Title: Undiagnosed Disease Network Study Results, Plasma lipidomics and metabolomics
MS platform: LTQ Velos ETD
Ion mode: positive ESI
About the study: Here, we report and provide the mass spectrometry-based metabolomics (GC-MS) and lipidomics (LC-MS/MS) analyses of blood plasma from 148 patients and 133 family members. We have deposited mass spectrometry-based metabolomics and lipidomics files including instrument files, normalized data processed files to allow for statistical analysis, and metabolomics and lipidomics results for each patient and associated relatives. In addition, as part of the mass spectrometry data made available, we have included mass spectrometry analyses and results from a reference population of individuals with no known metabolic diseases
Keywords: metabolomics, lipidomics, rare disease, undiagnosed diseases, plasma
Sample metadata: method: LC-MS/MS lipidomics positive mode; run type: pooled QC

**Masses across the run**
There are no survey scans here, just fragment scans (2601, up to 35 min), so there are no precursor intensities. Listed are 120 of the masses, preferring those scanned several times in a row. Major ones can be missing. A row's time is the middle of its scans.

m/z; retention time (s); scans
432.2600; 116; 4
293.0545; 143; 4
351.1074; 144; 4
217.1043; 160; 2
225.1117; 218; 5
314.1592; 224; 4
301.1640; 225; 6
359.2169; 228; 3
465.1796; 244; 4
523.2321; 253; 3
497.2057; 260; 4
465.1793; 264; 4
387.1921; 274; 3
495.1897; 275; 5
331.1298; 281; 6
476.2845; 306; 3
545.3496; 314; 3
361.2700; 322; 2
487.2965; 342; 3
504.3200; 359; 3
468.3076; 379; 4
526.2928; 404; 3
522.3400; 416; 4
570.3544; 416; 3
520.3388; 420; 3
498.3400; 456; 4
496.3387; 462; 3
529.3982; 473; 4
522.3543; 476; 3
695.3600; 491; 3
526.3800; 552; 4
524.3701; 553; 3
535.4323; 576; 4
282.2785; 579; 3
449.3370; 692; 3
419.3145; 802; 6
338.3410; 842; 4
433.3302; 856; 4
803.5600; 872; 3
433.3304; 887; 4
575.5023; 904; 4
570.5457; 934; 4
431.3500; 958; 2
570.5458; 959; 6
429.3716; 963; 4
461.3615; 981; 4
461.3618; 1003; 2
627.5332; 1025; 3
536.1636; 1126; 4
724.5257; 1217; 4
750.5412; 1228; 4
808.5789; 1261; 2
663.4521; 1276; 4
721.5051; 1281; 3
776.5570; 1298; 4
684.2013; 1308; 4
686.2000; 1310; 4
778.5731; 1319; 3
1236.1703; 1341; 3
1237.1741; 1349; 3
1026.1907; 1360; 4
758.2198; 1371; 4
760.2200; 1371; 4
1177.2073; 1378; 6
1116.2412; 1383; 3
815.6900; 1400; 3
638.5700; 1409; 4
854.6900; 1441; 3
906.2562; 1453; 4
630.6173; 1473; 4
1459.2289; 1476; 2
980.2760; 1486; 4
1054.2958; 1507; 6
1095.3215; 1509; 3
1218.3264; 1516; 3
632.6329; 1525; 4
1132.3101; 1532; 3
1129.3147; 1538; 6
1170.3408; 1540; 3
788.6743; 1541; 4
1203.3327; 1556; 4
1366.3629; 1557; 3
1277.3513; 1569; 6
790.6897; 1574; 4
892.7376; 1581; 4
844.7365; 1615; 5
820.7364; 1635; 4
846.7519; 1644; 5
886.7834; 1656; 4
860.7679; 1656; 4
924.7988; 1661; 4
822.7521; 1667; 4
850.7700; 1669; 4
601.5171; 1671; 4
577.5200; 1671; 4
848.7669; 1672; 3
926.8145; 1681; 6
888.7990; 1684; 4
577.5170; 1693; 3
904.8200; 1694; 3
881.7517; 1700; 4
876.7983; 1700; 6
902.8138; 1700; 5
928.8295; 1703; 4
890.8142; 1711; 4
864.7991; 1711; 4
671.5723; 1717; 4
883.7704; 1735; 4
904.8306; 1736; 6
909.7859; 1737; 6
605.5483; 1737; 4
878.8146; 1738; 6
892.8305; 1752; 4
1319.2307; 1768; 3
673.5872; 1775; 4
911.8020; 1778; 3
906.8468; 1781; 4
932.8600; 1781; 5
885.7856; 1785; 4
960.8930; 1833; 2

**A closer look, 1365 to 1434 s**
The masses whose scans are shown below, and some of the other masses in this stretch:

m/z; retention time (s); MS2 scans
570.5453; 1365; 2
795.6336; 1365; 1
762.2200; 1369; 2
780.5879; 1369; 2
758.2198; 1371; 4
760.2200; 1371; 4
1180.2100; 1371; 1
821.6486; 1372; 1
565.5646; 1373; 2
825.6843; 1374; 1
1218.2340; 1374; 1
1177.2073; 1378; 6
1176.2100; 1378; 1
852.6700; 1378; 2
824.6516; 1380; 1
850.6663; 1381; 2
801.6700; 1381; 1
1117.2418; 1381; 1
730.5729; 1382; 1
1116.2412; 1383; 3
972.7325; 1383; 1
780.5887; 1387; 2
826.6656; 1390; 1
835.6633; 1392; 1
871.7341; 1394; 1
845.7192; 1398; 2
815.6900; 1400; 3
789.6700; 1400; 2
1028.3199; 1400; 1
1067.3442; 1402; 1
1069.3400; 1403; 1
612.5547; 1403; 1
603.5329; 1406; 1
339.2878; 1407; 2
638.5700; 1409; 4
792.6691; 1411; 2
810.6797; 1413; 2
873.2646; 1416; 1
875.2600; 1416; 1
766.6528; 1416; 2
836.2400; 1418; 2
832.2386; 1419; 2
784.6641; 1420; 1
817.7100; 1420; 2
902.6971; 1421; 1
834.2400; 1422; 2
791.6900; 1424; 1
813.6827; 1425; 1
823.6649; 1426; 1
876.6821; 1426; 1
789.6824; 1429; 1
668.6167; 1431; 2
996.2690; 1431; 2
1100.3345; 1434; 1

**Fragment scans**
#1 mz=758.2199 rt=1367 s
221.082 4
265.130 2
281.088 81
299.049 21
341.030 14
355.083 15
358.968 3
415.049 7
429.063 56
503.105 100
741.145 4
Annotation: Reads as siloxane background ion. This scan alone may not settle the call.

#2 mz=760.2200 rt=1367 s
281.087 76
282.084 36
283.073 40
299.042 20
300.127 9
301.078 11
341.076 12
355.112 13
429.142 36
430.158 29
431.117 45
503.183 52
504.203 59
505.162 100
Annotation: Reads as siloxane background ion. This scan alone may not settle the call.

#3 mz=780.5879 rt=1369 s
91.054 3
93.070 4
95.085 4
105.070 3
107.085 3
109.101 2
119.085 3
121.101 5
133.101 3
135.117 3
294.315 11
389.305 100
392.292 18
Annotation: Peaks explained: 392.292 C20H43NO4P+, 389.305 C25H41O3+, 294.315 C20H40N+, 121.101 C9H13+, 95.085 C7H11+. The ion is C45H83NO7P+. Class: Glycerophospholipids.

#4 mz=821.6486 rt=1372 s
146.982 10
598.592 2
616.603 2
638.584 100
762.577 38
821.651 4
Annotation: Fragments: 762.577 C43H82NNaO6P+, 146.982 C2H5NaO4P+. Likely formula C46H91N2O6P ([M+Na]+, ion C46H91N2NaO6P+). Class: Sphingolipids.

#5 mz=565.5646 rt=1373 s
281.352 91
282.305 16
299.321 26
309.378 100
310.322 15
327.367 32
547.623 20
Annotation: Tentative composition C36H73N2O2+. This scan alone may not settle the call. Some main peaks are unassigned, so the spectrum may be mixed.

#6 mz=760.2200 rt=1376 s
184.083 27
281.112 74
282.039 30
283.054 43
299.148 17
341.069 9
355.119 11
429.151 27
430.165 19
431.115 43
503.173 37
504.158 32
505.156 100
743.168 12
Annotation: Reads as siloxane background ion. This scan alone may not settle the call.

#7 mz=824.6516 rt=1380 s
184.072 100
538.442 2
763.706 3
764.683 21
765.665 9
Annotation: Level 3: PC O-40:4 | C48H90NO7P | [M+H]+. Sum composition; the individual chains are not resolved.

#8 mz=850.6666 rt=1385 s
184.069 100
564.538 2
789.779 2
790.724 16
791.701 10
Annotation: Tentative composition C50H93NO7P+.

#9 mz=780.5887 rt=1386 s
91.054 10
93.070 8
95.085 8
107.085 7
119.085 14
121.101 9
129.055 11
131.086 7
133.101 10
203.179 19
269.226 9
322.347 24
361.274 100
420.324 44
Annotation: The ion is C45H83NO7P+. Class: Glycerophospholipids.

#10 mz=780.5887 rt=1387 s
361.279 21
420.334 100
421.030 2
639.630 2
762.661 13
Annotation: The ion is C45H83NO7P+. This scan alone may not settle the call.

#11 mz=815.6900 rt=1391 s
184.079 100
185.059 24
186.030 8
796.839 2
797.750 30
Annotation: Tentative composition C47H94N2O6P+. The selected precursor is its M+2 isotope peak.

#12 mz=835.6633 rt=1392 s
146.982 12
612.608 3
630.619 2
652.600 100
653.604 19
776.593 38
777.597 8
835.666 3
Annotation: [M+Na]+ of SM 42:2;O2, C47H93N2O6P.

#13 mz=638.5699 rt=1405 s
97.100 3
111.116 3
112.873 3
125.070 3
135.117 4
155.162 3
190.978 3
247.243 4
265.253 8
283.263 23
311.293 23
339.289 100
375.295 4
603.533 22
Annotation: Assigned product ions: 603.533 C39H71O4+, 339.289 C21H39O3+, 311.293 C20H39O2+, 283.263 C18H35O2+. DG 18:1_18:1, C39H72O5, [M+NH4]+; diacylglycerol by its class-specific fragments. Double-bond positions are not determined.

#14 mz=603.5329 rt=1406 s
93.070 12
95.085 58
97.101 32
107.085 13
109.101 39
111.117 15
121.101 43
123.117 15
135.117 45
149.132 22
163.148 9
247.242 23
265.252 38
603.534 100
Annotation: Assigned product ions: 135.117 C10H15+, 121.101 C9H13+, 95.085 C7H11+. The ion is C39H71O4+.

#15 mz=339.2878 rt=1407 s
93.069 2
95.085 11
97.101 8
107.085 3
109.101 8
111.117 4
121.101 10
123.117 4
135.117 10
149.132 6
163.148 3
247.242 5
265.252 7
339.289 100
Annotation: Assigned ions: 135.117 C10H15+, 121.101 C9H13+, 109.101 C8H13+, 95.085 C7H11+. The ion is C21H39O3+.

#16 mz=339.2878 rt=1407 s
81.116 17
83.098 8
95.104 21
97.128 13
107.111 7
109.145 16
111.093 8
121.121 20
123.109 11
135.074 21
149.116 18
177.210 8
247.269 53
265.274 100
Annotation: Tentative composition C21H39O3+. This scan alone may not settle the call.

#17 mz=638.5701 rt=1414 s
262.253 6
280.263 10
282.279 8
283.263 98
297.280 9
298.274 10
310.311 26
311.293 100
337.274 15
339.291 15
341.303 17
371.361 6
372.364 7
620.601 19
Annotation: The ion is C39H76NO5+. Class: Glycerolipids.

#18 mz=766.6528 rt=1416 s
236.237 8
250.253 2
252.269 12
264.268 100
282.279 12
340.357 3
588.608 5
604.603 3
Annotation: Likely formula C46H89NO8 ([M+H-H2O]+, ion C46H88NO7+).

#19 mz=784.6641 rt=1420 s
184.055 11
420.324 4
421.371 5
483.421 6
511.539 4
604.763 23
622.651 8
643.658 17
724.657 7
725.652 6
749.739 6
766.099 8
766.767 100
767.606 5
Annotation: Tentative composition C46H90NO8+. This scan alone may not settle the call. Some main peaks are unassigned, so the spectrum may be mixed.

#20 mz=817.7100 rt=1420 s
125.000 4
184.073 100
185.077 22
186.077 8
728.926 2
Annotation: Fragments are those of a sphingomyelin. Mass fits SM 42:0;O2, C47H97N2O6P, as [M+H]+.

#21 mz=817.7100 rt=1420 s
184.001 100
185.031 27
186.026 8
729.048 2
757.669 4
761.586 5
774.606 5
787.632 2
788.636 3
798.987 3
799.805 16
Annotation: Tentative composition C47H98N2O6P+. This scan alone may not settle the call.

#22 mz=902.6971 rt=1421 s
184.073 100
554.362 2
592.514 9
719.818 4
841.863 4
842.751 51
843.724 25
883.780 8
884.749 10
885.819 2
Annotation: Likely the lipid PC O-46:7 (C54H96NO7P, [M+H]+).

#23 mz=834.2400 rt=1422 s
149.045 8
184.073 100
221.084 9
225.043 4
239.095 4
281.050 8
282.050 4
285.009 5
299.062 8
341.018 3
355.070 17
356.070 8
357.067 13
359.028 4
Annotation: Reads as siloxane background ion. This scan alone may not settle the call.

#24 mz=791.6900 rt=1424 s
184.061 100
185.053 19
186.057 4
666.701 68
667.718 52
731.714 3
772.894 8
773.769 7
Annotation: Tentative composition C45H94N2O6P+. The selected precursor is its M+2 isotope peak.

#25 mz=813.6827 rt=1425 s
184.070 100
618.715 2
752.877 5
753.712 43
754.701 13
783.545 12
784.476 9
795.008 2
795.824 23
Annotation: The ion is C47H94N2O6P+.

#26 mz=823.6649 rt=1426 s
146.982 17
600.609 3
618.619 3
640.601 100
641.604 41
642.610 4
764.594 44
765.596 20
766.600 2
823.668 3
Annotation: Likely formula C46H93N2O6P ([M+Na]+, ion C46H93N2NaO6P+).

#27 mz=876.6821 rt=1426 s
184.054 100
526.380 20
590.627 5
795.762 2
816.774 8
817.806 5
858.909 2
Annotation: Tentative composition C52H95NO7P+. This scan alone may not settle the call.

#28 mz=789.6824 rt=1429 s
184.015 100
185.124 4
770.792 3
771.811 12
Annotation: Tentatively the lipid SM 40:0;O2 (C45H93N2O6P, [M+H]+).

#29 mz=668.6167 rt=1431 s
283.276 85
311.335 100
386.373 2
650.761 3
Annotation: Tentative composition C41H82NO5+. Some main peaks are unassigned, so the spectrum may be mixed.

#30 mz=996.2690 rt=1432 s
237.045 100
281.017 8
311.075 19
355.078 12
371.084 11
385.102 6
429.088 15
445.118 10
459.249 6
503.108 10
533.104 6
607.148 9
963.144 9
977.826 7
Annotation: Reads as siloxane background ion. This scan alone may not settle the call.

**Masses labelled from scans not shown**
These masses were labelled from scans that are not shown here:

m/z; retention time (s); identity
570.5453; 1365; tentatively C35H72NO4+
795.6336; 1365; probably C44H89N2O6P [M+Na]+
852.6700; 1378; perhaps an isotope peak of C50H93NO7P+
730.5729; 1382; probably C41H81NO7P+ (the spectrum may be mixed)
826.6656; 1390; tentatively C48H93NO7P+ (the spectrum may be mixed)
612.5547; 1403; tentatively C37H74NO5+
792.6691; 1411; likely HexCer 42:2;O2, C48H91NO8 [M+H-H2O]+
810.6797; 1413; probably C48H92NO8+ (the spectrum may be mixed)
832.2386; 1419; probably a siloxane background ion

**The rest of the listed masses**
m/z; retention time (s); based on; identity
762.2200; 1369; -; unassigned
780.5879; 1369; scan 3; C45H83NO7P+
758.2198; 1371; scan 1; probably a siloxane background ion
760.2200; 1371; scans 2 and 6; probably a siloxane background ion
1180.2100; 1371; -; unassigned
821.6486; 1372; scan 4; probably C46H91N2O6P [M+Na]+
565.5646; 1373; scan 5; tentatively C36H73N2O2+ (the spectrum may be mixed)
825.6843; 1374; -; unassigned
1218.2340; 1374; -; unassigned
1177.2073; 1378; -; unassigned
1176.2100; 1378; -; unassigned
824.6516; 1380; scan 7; PC O-40:4, C48H90NO7P [M+H]+
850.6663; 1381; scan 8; tentatively C50H93NO7P+
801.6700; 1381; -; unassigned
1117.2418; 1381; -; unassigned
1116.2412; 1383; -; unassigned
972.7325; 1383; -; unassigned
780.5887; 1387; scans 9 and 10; C45H83NO7P+
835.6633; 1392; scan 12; SM 42:2;O2, C47H93N2O6P [M+Na]+
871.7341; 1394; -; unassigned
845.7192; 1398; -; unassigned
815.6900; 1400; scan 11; perhaps an isotope peak of C47H94N2O6P+
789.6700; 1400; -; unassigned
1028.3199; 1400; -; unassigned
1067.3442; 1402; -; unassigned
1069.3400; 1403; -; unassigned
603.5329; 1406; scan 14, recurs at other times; C39H71O4+ (perhaps background, or a peak's tail)
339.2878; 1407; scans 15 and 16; C21H39O3+
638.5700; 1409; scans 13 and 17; DG 18:1_18:1, C39H72O5 [M+NH4]+
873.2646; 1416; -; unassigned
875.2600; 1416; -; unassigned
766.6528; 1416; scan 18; probably C46H89NO8 [M+H-H2O]+
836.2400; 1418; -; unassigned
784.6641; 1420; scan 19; tentatively C46H90NO8+ (the spectrum may be mixed)
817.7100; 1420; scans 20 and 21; SM 42:0;O2, C47H97N2O6P [M+H]+
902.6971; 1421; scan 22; likely PC O-46:7, C54H96NO7P [M+H]+
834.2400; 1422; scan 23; probably a siloxane background ion
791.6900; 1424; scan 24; perhaps an isotope peak of C45H94N2O6P+
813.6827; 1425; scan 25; probably C47H94N2O6P+
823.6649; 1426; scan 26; probably C46H93N2O6P [M+Na]+
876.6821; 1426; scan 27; tentatively C52H95NO7P+
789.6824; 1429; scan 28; tentatively SM 40:0;O2, C45H93N2O6P [M+H]+
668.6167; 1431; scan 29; tentatively C41H82NO5+ (the spectrum may be mixed)
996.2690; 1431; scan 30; probably a siloxane background ion
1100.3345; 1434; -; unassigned